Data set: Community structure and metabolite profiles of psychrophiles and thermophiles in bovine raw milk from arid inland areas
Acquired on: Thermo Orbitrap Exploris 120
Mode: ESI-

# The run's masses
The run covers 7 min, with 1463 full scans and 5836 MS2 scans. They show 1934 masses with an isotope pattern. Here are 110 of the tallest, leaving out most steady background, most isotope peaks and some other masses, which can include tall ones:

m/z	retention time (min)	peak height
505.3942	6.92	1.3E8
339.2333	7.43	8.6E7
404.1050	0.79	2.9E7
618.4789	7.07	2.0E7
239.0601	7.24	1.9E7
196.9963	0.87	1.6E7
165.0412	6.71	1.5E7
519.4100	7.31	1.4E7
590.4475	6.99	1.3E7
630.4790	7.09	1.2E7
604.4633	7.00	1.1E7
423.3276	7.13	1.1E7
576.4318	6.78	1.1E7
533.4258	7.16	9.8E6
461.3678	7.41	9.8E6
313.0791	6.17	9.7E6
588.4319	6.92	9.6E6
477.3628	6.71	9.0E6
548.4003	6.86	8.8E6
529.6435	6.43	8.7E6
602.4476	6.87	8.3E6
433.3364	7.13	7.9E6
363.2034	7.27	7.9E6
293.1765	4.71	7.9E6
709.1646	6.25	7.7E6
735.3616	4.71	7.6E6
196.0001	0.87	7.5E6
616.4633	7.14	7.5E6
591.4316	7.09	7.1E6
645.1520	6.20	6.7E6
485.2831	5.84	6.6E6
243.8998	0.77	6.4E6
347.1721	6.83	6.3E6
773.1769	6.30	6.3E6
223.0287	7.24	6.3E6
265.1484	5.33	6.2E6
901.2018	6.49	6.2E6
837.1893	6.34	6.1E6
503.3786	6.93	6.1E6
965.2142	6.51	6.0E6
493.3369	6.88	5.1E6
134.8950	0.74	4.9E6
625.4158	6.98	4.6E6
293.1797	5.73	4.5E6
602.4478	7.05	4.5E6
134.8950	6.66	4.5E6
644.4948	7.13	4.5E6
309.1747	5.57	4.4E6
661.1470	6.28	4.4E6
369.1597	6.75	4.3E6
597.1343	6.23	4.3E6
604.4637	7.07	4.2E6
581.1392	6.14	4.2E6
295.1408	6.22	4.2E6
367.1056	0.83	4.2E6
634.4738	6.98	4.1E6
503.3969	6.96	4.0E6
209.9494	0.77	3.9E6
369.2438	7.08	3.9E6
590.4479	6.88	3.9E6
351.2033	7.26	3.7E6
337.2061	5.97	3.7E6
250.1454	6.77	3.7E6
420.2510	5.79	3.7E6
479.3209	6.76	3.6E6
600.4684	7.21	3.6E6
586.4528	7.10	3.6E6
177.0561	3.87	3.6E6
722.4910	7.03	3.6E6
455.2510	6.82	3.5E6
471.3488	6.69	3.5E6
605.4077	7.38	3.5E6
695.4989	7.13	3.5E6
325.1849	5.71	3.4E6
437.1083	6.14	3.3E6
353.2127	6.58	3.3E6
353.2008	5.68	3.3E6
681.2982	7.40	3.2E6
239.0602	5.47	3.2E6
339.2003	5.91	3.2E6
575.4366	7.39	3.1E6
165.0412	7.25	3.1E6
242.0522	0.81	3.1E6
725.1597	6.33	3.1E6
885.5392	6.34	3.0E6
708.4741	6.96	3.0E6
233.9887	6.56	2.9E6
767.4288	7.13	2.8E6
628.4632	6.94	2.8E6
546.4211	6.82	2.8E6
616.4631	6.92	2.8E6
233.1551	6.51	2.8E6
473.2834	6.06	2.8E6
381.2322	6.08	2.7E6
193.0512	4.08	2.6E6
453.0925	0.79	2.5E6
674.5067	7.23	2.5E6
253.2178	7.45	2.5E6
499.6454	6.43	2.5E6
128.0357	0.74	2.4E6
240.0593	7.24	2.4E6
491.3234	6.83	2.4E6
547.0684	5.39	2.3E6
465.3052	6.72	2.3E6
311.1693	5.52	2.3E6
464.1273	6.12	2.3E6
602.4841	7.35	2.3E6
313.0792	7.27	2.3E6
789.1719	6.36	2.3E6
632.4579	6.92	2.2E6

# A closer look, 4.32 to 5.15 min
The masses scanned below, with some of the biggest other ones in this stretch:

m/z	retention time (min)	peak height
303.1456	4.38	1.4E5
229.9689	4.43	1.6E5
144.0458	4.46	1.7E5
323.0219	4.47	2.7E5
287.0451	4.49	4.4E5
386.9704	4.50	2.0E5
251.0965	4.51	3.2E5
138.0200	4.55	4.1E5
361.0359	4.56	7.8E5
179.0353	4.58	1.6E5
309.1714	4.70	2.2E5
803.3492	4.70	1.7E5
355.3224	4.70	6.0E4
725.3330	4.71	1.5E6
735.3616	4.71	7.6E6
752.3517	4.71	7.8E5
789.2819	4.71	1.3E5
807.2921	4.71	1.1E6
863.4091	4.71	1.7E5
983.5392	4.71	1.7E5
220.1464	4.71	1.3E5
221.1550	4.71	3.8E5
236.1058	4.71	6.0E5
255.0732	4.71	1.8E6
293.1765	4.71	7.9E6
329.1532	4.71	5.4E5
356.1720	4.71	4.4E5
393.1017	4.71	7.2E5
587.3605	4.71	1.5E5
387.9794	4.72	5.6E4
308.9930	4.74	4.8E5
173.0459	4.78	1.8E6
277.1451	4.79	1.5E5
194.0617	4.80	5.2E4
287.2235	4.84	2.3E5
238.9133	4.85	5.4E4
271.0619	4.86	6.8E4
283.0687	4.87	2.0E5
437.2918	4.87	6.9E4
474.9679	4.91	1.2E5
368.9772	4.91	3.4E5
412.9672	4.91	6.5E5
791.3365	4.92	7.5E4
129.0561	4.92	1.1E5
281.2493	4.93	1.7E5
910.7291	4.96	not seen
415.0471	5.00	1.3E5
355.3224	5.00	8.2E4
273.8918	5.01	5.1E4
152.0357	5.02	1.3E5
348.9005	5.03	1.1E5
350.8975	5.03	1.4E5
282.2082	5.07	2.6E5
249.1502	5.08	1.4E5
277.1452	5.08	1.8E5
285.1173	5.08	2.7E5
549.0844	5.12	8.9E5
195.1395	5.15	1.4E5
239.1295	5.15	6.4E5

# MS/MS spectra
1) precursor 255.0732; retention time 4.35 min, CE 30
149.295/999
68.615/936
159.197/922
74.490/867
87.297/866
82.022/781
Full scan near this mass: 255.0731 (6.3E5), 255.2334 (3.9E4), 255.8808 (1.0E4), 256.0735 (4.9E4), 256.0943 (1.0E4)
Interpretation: Best ion formula, uncertain: C8H15O9-. Another ion of the same compound would help confirm this. Some main peaks are unassigned, so the spectrum may be mixed.

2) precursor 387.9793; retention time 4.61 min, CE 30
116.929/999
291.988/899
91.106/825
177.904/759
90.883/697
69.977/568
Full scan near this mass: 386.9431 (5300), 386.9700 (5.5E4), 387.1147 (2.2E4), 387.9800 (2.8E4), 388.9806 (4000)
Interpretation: Likely inorganic or metal-containing ion.

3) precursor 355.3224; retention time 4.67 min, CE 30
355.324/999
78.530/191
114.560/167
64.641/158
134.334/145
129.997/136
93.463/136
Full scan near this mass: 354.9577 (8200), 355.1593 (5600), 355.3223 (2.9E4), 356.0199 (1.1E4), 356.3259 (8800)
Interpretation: Best ion formula, uncertain: C22H43O3-. This scan alone may not settle the call. The spectrum may be mixed.

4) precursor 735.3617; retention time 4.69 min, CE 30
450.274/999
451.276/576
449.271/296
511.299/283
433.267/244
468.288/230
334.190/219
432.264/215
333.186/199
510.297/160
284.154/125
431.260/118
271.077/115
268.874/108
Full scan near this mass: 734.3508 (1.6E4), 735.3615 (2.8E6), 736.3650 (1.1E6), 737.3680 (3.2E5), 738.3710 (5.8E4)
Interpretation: Best ion formula, uncertain: C38H55O14-. This scan alone may not settle the call.

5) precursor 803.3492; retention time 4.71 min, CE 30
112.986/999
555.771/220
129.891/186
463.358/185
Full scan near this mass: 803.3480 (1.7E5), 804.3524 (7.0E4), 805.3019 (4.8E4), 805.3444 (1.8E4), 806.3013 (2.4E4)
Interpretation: Elutes with scan 4, and together they fit one molecule, C37H54O12, as [M+HCOO]- there and [M+HCOO+HCOONa]- here. So this ion is probably C39H56NaO16-.
Fragment ions: 112.986 = C2H2NaO4-

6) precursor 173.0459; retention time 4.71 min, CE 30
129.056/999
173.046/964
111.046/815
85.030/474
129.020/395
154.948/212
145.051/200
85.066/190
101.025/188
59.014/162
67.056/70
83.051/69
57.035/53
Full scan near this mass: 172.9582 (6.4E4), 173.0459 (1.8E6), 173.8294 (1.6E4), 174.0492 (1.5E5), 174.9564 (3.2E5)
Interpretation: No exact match. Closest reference: 3-Hydroxyglutaric acid, O=C(O)CC(O)CC(=O)O ([M-H]- 147.0299), shifted by +26.0157 (+C2H2). Ion C7H9O5-, neutral C7H10O5. Treat the relationship as a lead only.
Fragment ions: 173.046 = C7H9O5- precursor; 129.056 = C6H9O3- loss of CO2; 129.020 = C5H5O4- loss of C2H4O; 111.046 = C6H7O2- loss of CH2O3; 101.025 = C4H5O3- loss of C3H4O2; 85.066 = C5H9O- loss of C2O4; 85.030 = C4H5O2- loss of C3H4O3; 83.051 = C5H7O- loss of C2H2O4; 67.056 = C5H7-; 59.014 = C2H3O2-; 57.035 = C3H5O-

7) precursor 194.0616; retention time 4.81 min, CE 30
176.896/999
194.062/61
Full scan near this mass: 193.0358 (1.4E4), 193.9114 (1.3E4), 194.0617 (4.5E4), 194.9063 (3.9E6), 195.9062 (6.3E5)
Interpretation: Best ion formula, uncertain: C13H8NO-. Some main peaks are unassigned, so the spectrum may be mixed.

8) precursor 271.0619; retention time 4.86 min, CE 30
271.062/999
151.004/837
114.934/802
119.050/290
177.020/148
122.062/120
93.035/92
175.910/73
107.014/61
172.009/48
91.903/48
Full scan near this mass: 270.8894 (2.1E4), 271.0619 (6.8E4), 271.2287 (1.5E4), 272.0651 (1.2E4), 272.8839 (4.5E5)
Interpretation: Composition C15H11O5-; not identified further.
Fragment ions: 271.062 = C15H11O5- precursor; 177.020 = C9H5O4- loss of C6H6O; 119.050 = C8H7O-; 93.035 = C6H5O-

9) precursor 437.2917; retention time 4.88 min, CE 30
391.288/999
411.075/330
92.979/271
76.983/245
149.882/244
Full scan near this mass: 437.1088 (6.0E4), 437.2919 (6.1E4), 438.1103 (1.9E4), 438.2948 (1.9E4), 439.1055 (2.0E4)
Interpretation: Composition C25H41O6-; not identified further. Some main peaks are unassigned, so the spectrum may be mixed.

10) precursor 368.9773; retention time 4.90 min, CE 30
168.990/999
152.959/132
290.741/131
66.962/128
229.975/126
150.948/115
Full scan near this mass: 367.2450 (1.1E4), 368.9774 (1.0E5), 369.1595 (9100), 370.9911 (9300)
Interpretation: Likely inorganic or metal-containing ion.

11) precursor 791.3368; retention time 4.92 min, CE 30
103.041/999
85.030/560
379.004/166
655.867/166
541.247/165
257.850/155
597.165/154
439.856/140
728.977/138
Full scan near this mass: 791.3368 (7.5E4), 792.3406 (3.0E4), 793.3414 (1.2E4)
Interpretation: No annotation.

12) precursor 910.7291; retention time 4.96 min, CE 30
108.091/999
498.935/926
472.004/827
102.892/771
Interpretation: Best ion formula, uncertain: C53H101NO8P-. Some main peaks are unassigned, so the spectrum may be mixed.

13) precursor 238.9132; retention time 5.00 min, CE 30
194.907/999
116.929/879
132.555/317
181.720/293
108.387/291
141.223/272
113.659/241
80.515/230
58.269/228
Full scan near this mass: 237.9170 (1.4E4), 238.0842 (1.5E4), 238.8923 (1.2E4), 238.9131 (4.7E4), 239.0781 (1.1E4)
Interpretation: Likely inorganic or metal-containing ion. This scan alone may not settle the call.

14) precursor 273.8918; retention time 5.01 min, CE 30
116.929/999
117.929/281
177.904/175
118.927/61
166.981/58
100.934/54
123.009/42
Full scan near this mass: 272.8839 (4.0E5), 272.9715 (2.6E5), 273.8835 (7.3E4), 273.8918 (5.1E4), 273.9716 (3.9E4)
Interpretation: Likely inorganic or metal-containing ion. The spectrum may be mixed.

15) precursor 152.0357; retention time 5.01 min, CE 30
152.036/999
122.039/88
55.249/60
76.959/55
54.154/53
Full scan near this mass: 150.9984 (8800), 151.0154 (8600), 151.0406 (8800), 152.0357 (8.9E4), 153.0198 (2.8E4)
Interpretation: Composition C7H6NO3-; not identified further. This scan alone may not settle the call.

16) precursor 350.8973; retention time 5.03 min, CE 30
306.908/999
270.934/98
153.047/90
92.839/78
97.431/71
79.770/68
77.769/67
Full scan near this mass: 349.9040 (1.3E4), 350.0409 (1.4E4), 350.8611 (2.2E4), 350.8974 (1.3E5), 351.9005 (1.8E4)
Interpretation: Composition C13H5Cl4O3-; not identified further. What was isolated is the M+2 isotope of that ion.

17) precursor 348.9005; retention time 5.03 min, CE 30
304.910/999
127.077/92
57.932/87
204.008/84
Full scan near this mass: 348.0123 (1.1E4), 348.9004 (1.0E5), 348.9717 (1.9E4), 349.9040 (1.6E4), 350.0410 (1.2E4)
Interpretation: Likely formula C13H6Cl4O3 ([M-H]-, ion C13H5Cl4O3-).
Possible structures for C13H6Cl4O3 [M-H]- (probability): 4,5-dichloro-2-(3,4-dichlorophenoxy)benzoic acid, O=C(O)c1cc(Cl)c(Cl)cc1Oc1ccc(Cl)c(Cl)c1: 0.28; 2-chloro-4-(2,4,5-trichlorophenoxy)benzoic acid, O=C(O)c1ccc(Oc2cc(Cl)c(Cl)cc2Cl)cc1Cl: 0.03; something else: 0.69
Fragment ions: 304.910 = C12H5Cl4O- loss of CO2

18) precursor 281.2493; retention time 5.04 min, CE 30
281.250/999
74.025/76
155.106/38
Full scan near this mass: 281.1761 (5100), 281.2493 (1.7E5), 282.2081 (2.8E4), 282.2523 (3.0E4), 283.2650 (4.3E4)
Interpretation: Composition C18H33O2-; not identified further. This scan alone may not settle the call.

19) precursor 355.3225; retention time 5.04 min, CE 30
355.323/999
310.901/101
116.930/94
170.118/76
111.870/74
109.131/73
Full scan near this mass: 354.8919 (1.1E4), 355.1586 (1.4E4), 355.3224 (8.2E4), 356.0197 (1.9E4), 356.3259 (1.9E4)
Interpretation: Best ion formula, uncertain: C22H43O3-.

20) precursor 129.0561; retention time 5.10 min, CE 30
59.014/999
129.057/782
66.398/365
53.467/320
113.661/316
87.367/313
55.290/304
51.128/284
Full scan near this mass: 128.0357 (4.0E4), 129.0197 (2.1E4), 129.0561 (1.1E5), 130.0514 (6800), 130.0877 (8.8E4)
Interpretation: Composition C6H9O3-; not identified further. This scan alone may not settle the call.

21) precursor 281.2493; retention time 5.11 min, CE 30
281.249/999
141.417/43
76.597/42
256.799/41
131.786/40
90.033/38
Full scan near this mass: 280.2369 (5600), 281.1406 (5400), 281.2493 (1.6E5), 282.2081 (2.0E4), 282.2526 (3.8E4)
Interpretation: Composition C18H33O2-; not identified further. This scan alone may not settle the call.

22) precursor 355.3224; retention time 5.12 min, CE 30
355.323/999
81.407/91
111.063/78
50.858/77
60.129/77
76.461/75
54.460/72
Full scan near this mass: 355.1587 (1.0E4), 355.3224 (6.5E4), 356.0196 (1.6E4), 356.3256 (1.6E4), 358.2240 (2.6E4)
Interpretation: Best ion formula, uncertain: C22H43O3-. This scan alone may not settle the call.

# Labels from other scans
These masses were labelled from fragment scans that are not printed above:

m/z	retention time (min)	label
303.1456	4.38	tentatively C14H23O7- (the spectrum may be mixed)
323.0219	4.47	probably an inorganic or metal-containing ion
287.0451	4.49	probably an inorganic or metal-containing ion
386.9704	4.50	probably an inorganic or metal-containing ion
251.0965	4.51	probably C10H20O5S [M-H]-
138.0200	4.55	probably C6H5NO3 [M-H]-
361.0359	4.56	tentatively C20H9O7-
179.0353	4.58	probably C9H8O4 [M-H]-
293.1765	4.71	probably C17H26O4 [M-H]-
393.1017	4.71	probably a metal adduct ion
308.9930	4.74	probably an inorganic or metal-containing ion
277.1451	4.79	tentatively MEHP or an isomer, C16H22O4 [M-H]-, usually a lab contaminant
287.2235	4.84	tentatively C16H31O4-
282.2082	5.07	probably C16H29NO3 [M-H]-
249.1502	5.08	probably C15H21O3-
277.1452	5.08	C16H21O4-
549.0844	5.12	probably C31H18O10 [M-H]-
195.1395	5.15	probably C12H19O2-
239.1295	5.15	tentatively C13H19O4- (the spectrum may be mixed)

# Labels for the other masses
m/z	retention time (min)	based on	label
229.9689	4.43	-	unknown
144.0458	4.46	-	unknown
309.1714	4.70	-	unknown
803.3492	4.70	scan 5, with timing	probably [M+HCOO+HCOONa]- of the molecule that gives 735.3616 (tentatively C37H54O12)
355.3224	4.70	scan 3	tentatively C22H43O3- (the spectrum may be mixed)
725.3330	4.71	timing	probably [M+Cl]- of the molecule that gives 735.3616 (tentatively C37H54O12)
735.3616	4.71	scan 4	tentatively C38H55O14-, which with 725.3330, 752.3517 and 803.3492 fits [M+HCOO]- of C37H54O12
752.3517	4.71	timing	probably [M+NO3]- of the molecule that gives 735.3616 (tentatively C37H54O12)
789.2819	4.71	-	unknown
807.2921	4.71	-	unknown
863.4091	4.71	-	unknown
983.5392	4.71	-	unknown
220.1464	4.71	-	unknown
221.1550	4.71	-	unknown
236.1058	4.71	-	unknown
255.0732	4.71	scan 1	tentatively C8H15O9- (the spectrum may be mixed)
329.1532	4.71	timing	probably [M+Cl]- of the molecule that gives 293.1765 (C17H26O4)
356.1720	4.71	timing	probably [M+NO3]- of the molecule that gives 293.1765 (C17H26O4)
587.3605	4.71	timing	probably [2M-H]- of the molecule that gives 293.1765 (C17H26O4)
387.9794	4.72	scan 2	probably an inorganic or metal-containing ion
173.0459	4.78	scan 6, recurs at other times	probably C7H10O5 [M-H]- (perhaps background, or a peak's tail)
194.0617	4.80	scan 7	tentatively C13H8NO- (the spectrum may be mixed)
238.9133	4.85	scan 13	probably an inorganic or metal-containing ion
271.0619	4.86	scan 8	C15H11O5-
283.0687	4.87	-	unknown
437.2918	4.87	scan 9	probably C25H41O6- (the spectrum may be mixed)
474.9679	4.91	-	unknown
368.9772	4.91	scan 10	probably an inorganic or metal-containing ion
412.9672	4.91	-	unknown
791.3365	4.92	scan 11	unknown
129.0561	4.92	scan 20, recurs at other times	probably C6H9O3- (perhaps background, or a peak's tail)
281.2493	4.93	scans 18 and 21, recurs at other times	probably C18H33O2- (perhaps background, or a peak's tail)
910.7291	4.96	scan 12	tentatively C53H101NO8P- (the spectrum may be mixed) (not in the survey scan, so doubtful)
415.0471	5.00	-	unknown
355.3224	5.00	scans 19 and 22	tentatively C22H43O3-
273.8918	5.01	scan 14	probably an inorganic or metal-containing ion
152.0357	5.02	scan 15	probably C7H6NO3-
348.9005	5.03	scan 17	probably C13H6Cl4O3 [M-H]-
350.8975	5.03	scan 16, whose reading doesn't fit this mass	unknown
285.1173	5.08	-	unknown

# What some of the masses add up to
- At 4.71 min, 4 masses probably come from one molecule, C37H54O12: 735.3616 [M+HCOO]-, 725.3330 [M+Cl]-, 752.3517 [M+NO3]- and 803.3492 [M+HCOO+HCOONa]-.
- At 4.71 min, 4 masses probably come from one molecule, C17H26O4: 293.1765 [M-H]-, 329.1532 [M+Cl]-, 356.1720 [M+NO3]- and 587.3605 [2M-H]-.